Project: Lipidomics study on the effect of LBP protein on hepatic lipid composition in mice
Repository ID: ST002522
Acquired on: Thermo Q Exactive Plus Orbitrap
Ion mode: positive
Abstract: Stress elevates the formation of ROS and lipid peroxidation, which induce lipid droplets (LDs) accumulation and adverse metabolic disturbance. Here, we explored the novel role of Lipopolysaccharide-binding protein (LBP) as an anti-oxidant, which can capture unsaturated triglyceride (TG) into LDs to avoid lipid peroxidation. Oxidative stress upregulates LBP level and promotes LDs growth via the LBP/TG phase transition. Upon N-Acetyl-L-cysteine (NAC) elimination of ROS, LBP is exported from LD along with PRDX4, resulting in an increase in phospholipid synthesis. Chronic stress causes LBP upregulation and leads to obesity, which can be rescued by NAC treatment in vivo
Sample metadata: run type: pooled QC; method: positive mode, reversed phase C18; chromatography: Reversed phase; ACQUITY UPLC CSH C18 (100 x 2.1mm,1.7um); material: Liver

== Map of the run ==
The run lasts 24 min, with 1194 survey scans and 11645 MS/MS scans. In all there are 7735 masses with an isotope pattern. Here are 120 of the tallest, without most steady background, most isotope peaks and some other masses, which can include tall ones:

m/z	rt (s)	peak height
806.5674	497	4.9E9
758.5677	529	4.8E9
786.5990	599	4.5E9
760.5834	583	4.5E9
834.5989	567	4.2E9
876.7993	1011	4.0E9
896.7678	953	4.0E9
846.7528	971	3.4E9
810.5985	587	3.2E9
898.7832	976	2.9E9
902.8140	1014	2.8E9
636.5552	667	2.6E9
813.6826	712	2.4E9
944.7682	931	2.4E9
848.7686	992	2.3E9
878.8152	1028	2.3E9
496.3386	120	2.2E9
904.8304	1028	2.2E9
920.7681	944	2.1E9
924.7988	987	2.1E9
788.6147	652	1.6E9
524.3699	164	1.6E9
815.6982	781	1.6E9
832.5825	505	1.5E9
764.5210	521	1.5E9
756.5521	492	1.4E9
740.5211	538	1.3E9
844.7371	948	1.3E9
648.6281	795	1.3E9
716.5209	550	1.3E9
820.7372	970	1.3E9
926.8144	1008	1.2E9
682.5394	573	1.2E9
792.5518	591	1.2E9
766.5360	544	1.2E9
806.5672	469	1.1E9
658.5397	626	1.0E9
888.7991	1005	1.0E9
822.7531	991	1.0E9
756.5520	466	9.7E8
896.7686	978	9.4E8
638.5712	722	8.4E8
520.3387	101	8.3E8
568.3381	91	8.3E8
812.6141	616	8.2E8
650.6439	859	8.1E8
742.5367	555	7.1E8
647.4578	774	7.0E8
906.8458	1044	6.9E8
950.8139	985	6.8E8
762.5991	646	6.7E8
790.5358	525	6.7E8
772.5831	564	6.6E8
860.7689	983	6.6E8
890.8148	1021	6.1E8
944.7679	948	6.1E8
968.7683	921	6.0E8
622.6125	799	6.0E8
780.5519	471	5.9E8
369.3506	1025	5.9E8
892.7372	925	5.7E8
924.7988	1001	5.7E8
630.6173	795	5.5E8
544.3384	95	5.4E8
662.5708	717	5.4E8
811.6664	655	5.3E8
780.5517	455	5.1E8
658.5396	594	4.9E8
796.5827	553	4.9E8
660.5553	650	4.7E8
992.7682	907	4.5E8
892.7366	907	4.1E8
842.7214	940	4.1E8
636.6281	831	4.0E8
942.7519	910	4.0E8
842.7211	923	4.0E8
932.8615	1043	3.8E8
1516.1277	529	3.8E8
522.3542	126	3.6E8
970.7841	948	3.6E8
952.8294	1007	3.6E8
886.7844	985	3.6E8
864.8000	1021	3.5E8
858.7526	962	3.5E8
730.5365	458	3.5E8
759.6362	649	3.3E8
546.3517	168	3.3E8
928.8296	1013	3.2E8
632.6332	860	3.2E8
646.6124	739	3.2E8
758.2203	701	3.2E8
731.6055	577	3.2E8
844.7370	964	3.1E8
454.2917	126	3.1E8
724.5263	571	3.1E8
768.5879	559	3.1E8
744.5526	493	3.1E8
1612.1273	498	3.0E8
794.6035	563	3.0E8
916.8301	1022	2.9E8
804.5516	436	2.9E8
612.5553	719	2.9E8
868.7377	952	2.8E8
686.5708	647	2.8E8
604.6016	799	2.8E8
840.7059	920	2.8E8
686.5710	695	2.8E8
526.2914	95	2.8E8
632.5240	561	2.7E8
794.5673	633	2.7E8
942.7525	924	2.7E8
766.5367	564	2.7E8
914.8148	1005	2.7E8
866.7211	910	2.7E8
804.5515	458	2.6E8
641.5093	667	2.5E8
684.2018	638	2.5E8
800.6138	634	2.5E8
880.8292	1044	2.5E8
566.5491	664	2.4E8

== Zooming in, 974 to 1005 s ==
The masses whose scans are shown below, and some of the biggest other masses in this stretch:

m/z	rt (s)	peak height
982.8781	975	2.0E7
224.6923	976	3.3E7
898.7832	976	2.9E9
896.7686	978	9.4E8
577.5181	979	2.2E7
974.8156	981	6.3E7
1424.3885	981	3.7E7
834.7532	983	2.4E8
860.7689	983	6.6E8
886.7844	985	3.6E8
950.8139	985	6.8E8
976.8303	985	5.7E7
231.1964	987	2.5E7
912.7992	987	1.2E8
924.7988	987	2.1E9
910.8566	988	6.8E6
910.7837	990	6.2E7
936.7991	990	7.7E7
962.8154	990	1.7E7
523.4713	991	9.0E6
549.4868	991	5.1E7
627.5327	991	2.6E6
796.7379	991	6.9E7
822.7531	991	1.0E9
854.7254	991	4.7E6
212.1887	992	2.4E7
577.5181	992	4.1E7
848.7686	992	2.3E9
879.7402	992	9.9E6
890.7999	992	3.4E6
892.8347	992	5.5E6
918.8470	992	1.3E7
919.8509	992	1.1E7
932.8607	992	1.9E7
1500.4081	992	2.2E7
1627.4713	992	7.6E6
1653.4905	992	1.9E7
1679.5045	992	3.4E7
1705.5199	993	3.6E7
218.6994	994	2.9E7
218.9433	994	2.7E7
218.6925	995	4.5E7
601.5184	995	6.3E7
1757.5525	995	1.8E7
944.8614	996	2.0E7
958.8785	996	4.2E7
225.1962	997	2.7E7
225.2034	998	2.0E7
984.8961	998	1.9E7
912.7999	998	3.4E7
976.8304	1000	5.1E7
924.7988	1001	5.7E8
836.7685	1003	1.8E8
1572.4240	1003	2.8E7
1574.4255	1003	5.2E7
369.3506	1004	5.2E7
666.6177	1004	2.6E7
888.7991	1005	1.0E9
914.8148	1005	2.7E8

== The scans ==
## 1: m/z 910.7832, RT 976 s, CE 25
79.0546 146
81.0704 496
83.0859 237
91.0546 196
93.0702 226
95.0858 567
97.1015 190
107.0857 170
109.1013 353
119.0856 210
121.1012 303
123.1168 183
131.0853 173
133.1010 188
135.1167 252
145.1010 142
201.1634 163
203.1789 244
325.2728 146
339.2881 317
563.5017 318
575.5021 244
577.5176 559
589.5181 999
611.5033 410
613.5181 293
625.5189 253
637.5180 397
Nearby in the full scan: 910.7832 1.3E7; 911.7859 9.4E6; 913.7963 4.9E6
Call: Lipid: TG 55:6 (C58H100O6, [M+NH4]+).
Peak assignments:
- 79.0546 C6H7+
- 81.0704 C6H9+
- 83.0859 C6H11+
- 91.0546 C7H7+
- 93.0702 C7H9+
- 95.0858 C7H11+
- 97.1015 C7H13+
- 107.0857 C8H11+
- 109.1013 C8H13+
- 119.0856 C9H11+
- 121.1012 C9H13+
- 123.1168 C9H15+
- 131.0853 C10H11+
- 133.1010 C10H13+
- 135.1167 C10H15+
- 145.1010 C11H13+
- 201.1634 C15H21+
- 203.1789 C15H23+
- 325.2728 C20H37O3+
- 575.5021 C37H67O4+
- 577.5176 C37H69O4+
- 589.5181 C38H69O4+
- 611.5033 C40H67O4+
- 613.5181 C40H69O4+
- 625.5189 C41H69O4+
- 637.5180 C42H69O4+

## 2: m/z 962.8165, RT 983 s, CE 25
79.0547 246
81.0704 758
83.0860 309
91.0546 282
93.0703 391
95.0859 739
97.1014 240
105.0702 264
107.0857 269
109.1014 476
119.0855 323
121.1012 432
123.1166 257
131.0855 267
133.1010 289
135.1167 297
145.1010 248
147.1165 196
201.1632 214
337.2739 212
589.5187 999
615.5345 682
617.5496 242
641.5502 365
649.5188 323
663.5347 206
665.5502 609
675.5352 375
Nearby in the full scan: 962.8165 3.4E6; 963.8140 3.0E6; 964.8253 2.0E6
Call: Level 3: TG 59:8 | C62H104O6 | [M+NH4]+.
Peak assignments:
- 79.0547 C6H7+
- 81.0704 C6H9+
- 83.0860 C6H11+
- 91.0546 C7H7+
- 93.0703 C7H9+
- 95.0859 C7H11+
- 97.1014 C7H13+
- 105.0702 C8H9+
- 107.0857 C8H11+
- 109.1014 C8H13+
- 119.0855 C9H11+
- 121.1012 C9H13+
- 123.1166 C9H15+
- 131.0855 C10H11+
- 133.1010 C10H13+
- 135.1167 C10H15+
- 145.1010 C11H13+
- 147.1165 C11H15+
- 201.1632 C15H21+
- 337.2739 C21H37O3+
- 589.5187 C38H69O4+
- 615.5345 C40H71O4+
- 617.5496 C40H73O4+
- 641.5502 C42H73O4+
- 649.5188 C43H69O4+
- 663.5347 C44H71O4+
- 665.5502 C44H73O4+
- 675.5352 C45H71O4+

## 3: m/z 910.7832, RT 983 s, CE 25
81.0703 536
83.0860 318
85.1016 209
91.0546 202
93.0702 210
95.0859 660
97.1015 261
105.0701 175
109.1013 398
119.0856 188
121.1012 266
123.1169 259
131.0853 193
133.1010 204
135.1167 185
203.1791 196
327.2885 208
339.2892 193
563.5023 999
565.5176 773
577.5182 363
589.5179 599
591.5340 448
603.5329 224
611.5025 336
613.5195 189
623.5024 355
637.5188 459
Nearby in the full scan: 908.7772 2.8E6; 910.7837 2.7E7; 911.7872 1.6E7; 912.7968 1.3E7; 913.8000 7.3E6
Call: Likely formula C58H100O6 ([M+NH4]+, ion C58H104NO6+). Likely class: Glycerolipids.
Peak assignments:
- 81.0703 C6H9+
- 83.0860 C6H11+
- 85.1016 C6H13+
- 91.0546 C7H7+
- 93.0702 C7H9+
- 95.0859 C7H11+
- 97.1015 C7H13+
- 105.0701 C8H9+
- 109.1013 C8H13+
- 119.0856 C9H11+
- 121.1012 C9H13+
- 123.1169 C9H15+
- 131.0853 C10H11+
- 133.1010 C10H13+
- 135.1167 C10H15+
- 203.1791 C15H23+
- 327.2885 C20H39O3+
- 339.2892 C21H39O3+
- 563.5023 C36H67O4+
- 565.5176 C36H69O4+
- 577.5182 C37H69O4+
- 589.5179 C38H69O4+
- 591.5340 C38H71O4+
- 611.5025 C40H67O4+
- 613.5195 C40H69O4+
- 623.5024 C41H67O4+
- 637.5188 C42H69O4+

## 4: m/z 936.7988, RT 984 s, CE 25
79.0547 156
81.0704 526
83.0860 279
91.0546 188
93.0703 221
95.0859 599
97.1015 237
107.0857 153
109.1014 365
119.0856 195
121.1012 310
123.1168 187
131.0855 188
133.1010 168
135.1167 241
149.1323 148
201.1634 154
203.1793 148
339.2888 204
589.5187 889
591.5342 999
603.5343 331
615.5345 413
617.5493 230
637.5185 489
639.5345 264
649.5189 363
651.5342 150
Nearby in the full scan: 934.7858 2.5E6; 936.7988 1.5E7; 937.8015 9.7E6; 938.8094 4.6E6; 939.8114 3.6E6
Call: [M+NH4]+ of TG 57:7, C60H102O6 (rule-based lipid annotation).
Peak assignments:
- 79.0547 C6H7+
- 81.0704 C6H9+
- 83.0860 C6H11+
- 91.0546 C7H7+
- 93.0703 C7H9+
- 95.0859 C7H11+
- 97.1015 C7H13+
- 107.0857 C8H11+
- 109.1014 C8H13+
- 119.0856 C9H11+
- 121.1012 C9H13+
- 123.1168 C9H15+
- 131.0855 C10H11+
- 133.1010 C10H13+
- 135.1167 C10H15+
- 149.1323 C11H17+
- 201.1634 C15H21+
- 203.1793 C15H23+
- 339.2888 C21H39O3+
- 589.5187 C38H69O4+
- 591.5342 C38H71O4+
- 603.5343 C39H71O4+
- 615.5345 C40H71O4+
- 617.5493 C40H73O4+
- 637.5185 C42H69O4+
- 639.5345 C42H71O4+
- 649.5189 C43H69O4+
- 651.5342 C43H71O4+

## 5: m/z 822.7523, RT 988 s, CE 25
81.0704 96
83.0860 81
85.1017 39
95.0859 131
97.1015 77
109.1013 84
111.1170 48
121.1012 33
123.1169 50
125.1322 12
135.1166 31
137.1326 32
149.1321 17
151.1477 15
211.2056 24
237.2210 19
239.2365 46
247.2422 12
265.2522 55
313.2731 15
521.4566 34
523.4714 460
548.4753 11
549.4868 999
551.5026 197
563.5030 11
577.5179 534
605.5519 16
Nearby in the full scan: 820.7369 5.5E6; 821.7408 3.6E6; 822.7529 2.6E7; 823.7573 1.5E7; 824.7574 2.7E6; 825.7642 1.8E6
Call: Level 3: TG 48:1 | C51H96O6 | [M+NH4]+.
Peak assignments:
- 81.0704 C6H9+
- 83.0860 C6H11+
- 95.0859 C7H11+
- 97.1015 C7H13+
- 109.1013 C8H13+
- 111.1170 C8H15+
- 123.1169 C9H15+
- 239.2365 C16H31O+
- 265.2522 C18H33O+
- 523.4714 C33H63O4+
- 549.4868 C35H65O4+
- 551.5026 C35H67O4+
- 577.5179 C37H69O4+

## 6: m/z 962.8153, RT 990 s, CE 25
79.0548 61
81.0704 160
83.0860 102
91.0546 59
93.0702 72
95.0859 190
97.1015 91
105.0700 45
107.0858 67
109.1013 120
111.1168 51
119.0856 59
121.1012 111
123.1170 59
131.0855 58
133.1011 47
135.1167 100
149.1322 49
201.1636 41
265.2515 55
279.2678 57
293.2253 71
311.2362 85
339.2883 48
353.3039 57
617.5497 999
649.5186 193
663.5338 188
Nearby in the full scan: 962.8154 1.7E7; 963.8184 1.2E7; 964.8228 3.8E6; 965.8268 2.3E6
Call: Level 3: TG 59:8 | C62H104O6 | [M+NH4]+.
Peak assignments:
- 79.0548 C6H7+
- 81.0704 C6H9+
- 83.0860 C6H11+
- 91.0546 C7H7+
- 93.0702 C7H9+
- 95.0859 C7H11+
- 97.1015 C7H13+
- 105.0700 C8H9+
- 107.0858 C8H11+
- 109.1013 C8H13+
- 111.1168 C8H15+
- 119.0856 C9H11+
- 121.1012 C9H13+
- 123.1170 C9H15+
- 131.0855 C10H11+
- 133.1011 C10H13+
- 135.1167 C10H15+
- 149.1322 C11H17+
- 201.1636 C15H21+
- 279.2678 C19H35O+
- 311.2362 C22H31O+
- 617.5497 C40H73O4+
- 649.5186 C43H69O4+
- 663.5338 C44H71O4+

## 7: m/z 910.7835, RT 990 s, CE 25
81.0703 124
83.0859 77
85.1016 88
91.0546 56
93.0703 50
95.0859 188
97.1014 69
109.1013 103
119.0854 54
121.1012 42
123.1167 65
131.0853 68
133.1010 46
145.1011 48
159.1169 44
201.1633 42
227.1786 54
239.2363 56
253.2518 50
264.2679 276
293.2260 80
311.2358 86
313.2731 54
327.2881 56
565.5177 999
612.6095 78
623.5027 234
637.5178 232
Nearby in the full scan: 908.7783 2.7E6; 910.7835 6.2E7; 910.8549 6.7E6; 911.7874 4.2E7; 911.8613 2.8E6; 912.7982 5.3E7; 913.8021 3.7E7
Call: The ion is C58H104NO6+. Likely class: Glycerolipids.
Peak assignments:
- 81.0703 C6H9+
- 83.0859 C6H11+
- 85.1016 C6H13+
- 91.0546 C7H7+
- 93.0703 C7H9+
- 95.0859 C7H11+
- 97.1014 C7H13+
- 109.1013 C8H13+
- 119.0854 C9H11+
- 121.1012 C9H13+
- 123.1167 C9H15+
- 131.0853 C10H11+
- 133.1010 C10H13+
- 145.1011 C11H13+
- 159.1169 C12H15+
- 201.1633 C15H21+
- 239.2363 C16H31O+
- 264.2679 C18H34N+
- 293.2260 C22H29+
- 313.2731 C19H37O3+
- 565.5177 C36H69O4+
- 612.6095 C42H78NO+
- 623.5027 C41H67O4+
- 637.5178 C42H69O4+

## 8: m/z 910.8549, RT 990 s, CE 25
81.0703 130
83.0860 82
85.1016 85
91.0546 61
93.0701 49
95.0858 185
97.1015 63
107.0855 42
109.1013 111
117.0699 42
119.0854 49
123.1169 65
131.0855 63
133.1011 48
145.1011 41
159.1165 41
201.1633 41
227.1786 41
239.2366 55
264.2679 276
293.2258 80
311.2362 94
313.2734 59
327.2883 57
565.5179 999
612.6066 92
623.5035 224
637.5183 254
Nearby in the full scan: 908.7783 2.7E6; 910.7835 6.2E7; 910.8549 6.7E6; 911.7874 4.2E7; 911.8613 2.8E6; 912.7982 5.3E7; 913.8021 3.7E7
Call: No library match. No formula scored well. Small ions: 131.0855 C10H11+, 123.1169 C9H15+, 109.1013 C8H13+, 97.1015 C7H13+, 95.0858 C7H11+, 91.0546 C7H7+, 85.1016 C6H13+, 83.0860 C6H11+, 81.0703 C6H9+. The spectrum may be mixed.

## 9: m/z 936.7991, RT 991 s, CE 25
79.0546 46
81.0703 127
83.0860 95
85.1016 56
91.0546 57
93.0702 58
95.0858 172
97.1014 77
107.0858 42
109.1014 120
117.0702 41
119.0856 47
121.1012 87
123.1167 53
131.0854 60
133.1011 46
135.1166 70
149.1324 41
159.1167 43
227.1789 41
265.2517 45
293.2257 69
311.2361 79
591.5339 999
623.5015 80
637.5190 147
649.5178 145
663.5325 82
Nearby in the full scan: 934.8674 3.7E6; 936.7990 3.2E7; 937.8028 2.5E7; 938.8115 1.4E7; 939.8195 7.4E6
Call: triacylglycerol; TG 57:7; C60H102O6; [M+NH4]+.
Peak assignments:
- 79.0546 C6H7+
- 81.0703 C6H9+
- 83.0860 C6H11+
- 85.1016 C6H13+
- 91.0546 C7H7+
- 93.0702 C7H9+
- 95.0858 C7H11+
- 97.1014 C7H13+
- 107.0858 C8H11+
- 109.1014 C8H13+
- 117.0702 C9H9+
- 119.0856 C9H11+
- 121.1012 C9H13+
- 123.1167 C9H15+
- 131.0854 C10H11+
- 133.1011 C10H13+
- 135.1166 C10H15+
- 149.1324 C11H17+
- 159.1167 C12H15+
- 227.1789 C17H23+
- 293.2257 C22H29+
- 311.2361 C22H31O+
- 591.5339 C38H71O4+
- 637.5190 C42H69O4+
- 649.5178 C43H69O4+

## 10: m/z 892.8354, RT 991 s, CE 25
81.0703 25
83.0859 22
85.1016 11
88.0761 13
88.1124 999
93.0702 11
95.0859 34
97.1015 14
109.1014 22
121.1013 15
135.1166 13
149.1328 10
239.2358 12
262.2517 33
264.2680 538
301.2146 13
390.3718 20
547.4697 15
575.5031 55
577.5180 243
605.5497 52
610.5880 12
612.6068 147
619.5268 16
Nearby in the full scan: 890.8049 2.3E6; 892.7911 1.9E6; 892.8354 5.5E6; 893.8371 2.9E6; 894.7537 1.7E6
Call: Ion formula probably C56H110NO6+. Likely class: Glycerolipids.
Peak assignments:
- 264.2680 C18H34N+
- 577.5180 C37H69O4+
- 605.5497 C39H73O4+

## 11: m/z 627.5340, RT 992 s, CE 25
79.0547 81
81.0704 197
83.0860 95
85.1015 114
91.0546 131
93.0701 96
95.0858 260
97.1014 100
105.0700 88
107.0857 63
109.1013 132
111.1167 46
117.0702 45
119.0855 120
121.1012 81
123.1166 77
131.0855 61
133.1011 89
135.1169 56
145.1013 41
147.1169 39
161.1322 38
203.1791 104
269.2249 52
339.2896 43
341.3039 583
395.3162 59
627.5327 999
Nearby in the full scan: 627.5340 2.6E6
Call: The ion is C41H71O4+.
Peak assignments:
- 79.0547 C6H7+
- 81.0704 C6H9+
- 83.0860 C6H11+
- 85.1015 C6H13+
- 91.0546 C7H7+
- 93.0701 C7H9+
- 95.0858 C7H11+
- 97.1014 C7H13+
- 105.0700 C8H9+
- 107.0857 C8H11+
- 109.1013 C8H13+
- 111.1167 C8H15+
- 117.0702 C9H9+
- 119.0855 C9H11+
- 121.1012 C9H13+
- 123.1166 C9H15+
- 131.0855 C10H11+
- 133.1011 C10H13+
- 135.1169 C10H15+
- 145.1013 C11H13+
- 147.1169 C11H15+
- 161.1322 C12H17+
- 203.1791 C15H23+
- 339.2896 C21H39O3+
- 395.3162 C24H43O4+
- 627.5327 C41H71O4+ precursor

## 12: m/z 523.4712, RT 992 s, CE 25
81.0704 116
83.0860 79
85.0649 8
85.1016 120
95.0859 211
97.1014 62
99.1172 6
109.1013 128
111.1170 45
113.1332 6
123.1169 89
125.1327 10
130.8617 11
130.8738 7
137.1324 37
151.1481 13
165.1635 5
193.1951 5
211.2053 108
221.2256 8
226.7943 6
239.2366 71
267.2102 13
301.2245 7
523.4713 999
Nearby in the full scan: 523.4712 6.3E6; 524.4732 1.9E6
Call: Appears at about the same time as scan 5, which has this ion among its fragments, so it may be a piece formed before the scan. From this scan alone: Ion formula probably C33H63O4+.
Peak assignments:
- 81.0704 C6H9+
- 83.0860 C6H11+
- 85.1016 C6H13+
- 95.0859 C7H11+
- 97.1014 C7H13+
- 109.1013 C8H13+
- 111.1170 C8H15+
- 123.1169 C9H15+
- 125.1327 C9H17+
- 137.1324 C10H17+
- 151.1481 C11H19+
- 211.2053 C14H27O+
- 239.2366 C16H31O+
- 267.2102 C20H27+
- 523.4713 C33H63O4+ precursor

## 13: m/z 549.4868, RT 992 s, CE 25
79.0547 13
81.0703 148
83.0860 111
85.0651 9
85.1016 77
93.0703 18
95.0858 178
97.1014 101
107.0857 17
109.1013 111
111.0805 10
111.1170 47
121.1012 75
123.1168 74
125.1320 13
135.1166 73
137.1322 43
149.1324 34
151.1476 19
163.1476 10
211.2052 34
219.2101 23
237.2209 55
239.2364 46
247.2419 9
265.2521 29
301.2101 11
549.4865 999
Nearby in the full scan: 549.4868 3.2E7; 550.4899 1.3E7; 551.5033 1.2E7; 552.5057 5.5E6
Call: Elutes with scan 5, whose fragments include this mass, so it may be a piece broken off in the ion source. Without that clue: The ion is C35H65O4+.
Peak assignments:
- 79.0547 C6H7+
- 81.0703 C6H9+
- 83.0860 C6H11+
- 85.0651 C5H9O+
- 85.1016 C6H13+
- 93.0703 C7H9+
- 95.0858 C7H11+
- 97.1014 C7H13+
- 107.0857 C8H11+
- 109.1013 C8H13+
- 111.0805 C7H11O+
- 111.1170 C8H15+
- 121.1012 C9H13+
- 123.1168 C9H15+
- 125.1320 C9H17+
- 135.1166 C10H15+
- 137.1322 C10H17+
- 149.1324 C11H17+
- 151.1476 C11H19+
- 163.1476 C12H19+
- 211.2052 C14H27O+
- 237.2209 C16H29O+
- 239.2364 C16H31O+
- 247.2419 C18H31+
- 265.2521 C18H33O+
- 549.4865 C35H65O4+ precursor

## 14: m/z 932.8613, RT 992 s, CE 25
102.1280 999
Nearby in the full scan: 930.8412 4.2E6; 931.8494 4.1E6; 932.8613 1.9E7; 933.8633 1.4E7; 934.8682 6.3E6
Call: Ion formula probably C59H114NO6+. This scan alone may not settle the call.

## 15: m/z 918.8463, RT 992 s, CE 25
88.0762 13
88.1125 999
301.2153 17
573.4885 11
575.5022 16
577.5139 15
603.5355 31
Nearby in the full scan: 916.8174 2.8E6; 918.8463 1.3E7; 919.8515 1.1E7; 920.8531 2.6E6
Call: Ion formula probably C58H112NO6+.

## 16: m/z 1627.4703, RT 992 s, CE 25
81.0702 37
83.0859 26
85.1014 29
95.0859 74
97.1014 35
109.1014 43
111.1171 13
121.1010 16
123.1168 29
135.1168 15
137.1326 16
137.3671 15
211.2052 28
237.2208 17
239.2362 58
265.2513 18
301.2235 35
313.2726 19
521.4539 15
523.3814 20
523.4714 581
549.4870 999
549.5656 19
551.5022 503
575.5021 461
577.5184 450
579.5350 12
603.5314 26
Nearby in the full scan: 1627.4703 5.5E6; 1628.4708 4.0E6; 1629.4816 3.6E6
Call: Appears at about the same time as scan 5, and together they fit one molecule, C51H96O6, as [M+NH4]+ there and [2M+NH4]+ here. That would make the ion C102H196NO12+.

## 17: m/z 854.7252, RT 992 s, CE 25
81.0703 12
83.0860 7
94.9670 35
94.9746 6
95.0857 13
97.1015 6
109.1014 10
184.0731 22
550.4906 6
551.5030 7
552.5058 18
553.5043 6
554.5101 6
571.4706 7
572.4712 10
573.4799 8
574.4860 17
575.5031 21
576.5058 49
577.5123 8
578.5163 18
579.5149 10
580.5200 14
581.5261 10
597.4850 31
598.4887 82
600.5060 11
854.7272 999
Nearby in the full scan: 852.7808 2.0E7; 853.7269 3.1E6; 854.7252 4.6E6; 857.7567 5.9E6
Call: Ion formula probably C53H98NaO6+. What was isolated is the M+1 isotope of that ion.

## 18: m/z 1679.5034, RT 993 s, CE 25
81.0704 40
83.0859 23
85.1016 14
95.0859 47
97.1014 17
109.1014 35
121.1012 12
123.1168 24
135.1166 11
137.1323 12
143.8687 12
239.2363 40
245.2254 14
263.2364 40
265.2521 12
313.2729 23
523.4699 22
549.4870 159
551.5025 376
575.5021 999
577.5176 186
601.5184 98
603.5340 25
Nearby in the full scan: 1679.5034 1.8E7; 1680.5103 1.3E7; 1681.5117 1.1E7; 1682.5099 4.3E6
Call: The ion is C106H200NO12+. This ion alone may not settle the call. Some main peaks are unassigned, so the spectrum may be mixed.

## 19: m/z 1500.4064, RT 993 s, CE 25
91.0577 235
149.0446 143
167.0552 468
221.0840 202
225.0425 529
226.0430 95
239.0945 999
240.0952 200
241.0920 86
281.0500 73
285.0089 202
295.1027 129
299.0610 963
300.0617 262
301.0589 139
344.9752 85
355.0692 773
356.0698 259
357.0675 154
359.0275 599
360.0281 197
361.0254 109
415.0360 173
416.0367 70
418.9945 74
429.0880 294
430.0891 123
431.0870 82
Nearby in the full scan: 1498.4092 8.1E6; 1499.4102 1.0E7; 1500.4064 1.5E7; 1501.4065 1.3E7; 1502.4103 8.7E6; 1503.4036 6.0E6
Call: Likely siloxane background ion.

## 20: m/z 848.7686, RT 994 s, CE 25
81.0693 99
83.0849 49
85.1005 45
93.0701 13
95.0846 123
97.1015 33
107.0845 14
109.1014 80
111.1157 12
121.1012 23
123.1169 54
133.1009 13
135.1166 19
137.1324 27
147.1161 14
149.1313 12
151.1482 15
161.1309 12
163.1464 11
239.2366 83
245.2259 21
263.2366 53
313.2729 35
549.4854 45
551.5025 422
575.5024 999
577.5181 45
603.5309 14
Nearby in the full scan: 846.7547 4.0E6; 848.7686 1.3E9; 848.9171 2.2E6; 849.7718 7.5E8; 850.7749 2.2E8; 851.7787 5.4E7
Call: triacylglycerol; TG 50:2; C53H98O6; [M+NH4]+.
Peak assignments:
- 81.0693 C6H9+
- 83.0849 C6H11+
- 85.1005 C6H13+
- 109.1014 C8H13+
- 123.1169 C9H15+
- 239.2366 C16H31O+
- 263.2366 C18H31O+
- 551.5025 C35H67O4+
- 575.5024 C37H67O4+
- 577.5181 C37H69O4+

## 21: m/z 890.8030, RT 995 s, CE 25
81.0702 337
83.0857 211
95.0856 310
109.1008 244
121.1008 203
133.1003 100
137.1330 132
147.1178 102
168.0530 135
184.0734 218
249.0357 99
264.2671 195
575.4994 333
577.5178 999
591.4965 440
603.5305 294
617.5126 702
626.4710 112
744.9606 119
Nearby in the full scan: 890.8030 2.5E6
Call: Ion formula probably C56H106NO6+.

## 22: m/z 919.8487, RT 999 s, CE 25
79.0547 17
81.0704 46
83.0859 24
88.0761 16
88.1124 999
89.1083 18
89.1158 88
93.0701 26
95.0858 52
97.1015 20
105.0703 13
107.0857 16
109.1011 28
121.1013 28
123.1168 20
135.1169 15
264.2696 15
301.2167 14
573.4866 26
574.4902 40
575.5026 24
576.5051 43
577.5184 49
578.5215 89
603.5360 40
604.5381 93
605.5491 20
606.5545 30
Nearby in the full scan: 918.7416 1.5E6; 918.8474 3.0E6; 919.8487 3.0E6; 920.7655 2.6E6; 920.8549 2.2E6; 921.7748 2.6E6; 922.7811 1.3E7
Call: The ion is C58H112NO6+. Likely class: Glycerolipids. What was isolated is the M+1 isotope of that ion.

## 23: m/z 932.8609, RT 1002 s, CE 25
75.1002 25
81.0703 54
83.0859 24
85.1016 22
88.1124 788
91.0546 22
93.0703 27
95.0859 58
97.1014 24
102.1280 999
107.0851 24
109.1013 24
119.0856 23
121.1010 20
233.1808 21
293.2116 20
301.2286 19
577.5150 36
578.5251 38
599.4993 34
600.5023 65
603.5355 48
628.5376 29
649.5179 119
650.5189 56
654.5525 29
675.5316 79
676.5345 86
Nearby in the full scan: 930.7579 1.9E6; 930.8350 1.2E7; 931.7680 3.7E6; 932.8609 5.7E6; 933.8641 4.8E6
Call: Ion formula probably C59H114NO6+. This scan alone may not settle the call.
Peak assignments:
- 81.0703 C6H9+
- 95.0859 C7H11+
- 603.5355 C39H71O4+

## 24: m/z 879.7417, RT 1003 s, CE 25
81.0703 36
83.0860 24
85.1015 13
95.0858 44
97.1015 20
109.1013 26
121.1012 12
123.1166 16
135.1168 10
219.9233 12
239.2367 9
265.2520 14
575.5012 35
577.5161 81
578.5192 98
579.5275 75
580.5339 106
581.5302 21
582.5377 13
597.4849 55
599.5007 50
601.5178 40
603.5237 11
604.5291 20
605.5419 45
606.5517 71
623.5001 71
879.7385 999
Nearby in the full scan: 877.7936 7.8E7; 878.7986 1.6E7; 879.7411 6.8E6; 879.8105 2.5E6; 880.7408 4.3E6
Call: The ion is C55H100NaO6+. Likely class: Glycerolipids. This scan alone may not settle the call.
Peak assignments:
- 81.0703 C6H9+
- 83.0860 C6H11+
- 85.1015 C6H13+
- 95.0858 C7H11+
- 97.1015 C7H13+
- 109.1013 C8H13+
- 121.1012 C9H13+
- 123.1166 C9H15+
- 135.1168 C10H15+
- 239.2367 C16H31O+
- 265.2520 C18H33O+
- 575.5012 C35H68NaO4+
- 577.5161 C35H70NaO4+
- 597.4849 C37H66NaO4+
- 599.5007 C37H68NaO4+
- 623.5001 C39H68NaO4+
- 879.7385 C55H100NaO6+ precursor

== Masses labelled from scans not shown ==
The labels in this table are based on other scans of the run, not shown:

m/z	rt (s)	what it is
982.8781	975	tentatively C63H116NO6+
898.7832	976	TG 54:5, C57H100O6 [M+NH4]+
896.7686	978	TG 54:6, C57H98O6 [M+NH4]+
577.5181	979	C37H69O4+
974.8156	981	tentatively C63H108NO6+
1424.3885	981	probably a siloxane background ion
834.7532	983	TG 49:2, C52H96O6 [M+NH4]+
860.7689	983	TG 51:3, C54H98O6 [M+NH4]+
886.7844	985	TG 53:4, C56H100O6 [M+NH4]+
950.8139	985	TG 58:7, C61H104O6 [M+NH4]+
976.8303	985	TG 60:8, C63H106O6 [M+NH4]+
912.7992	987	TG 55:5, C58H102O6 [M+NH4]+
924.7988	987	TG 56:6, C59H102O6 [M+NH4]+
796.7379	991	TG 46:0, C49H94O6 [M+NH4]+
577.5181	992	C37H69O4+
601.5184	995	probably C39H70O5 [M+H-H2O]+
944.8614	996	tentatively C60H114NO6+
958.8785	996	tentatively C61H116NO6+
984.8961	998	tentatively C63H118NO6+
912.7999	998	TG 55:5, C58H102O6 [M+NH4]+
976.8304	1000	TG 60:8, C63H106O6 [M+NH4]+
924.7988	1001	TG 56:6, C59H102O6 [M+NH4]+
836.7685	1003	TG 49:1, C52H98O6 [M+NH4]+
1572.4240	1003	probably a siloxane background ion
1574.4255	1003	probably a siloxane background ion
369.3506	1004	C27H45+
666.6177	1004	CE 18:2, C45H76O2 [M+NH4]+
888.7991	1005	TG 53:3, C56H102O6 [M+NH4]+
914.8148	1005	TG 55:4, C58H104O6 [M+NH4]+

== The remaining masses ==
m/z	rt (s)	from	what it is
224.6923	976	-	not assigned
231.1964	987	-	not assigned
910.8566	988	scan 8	not assigned
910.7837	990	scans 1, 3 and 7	TG 55:6, C58H100O6 [M+NH4]+
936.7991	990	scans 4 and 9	TG 57:7, C60H102O6 [M+NH4]+
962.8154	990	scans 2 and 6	TG 59:8, C62H104O6 [M+NH4]+
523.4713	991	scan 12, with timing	C33H63O4+, probably an in-source fragment of the molecule that gives 822.7531 (TG 48:1)
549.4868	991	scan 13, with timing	C35H65O4+, probably an in-source fragment of the molecule that gives 822.7531 (TG 48:1)
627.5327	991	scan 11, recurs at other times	C41H71O4+ (perhaps background, or a peak's tail)
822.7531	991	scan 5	TG 48:1, C51H96O6 [M+NH4]+
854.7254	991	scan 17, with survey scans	probably an isotope peak of 853.7254
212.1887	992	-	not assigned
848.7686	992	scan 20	TG 50:2, C53H98O6 [M+NH4]+
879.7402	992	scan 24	probably C55H100NaO6+
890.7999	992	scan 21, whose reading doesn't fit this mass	not assigned
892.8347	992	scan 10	tentatively C56H110NO6+
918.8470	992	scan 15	tentatively C58H112NO6+
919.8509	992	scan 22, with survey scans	probably an isotope peak of 918.8470
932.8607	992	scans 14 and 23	tentatively C59H114NO6+
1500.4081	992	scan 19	probably a siloxane background ion
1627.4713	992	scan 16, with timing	probably [2M+NH4]+ of the molecule that gives 822.7531 (TG 48:1)
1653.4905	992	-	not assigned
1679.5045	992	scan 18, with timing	probably [2M+NH4]+ of the molecule that gives 848.7686 (TG 50:2)
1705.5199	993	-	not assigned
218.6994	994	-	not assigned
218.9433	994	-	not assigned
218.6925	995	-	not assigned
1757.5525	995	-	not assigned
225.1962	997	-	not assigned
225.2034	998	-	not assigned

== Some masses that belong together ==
- At 991 s, 4 masses probably come from one molecule, TG 48:1 (C51H96O6): 822.7531 [M+NH4]+, 1627.4713 [2M+NH4]+, 523.4713 fragment and 549.4868 fragment.
- At 992 s, 2 masses probably come from one molecule, TG 50:2 (C53H98O6): 848.7686 [M+NH4]+ and 1679.5045 [2M+NH4]+.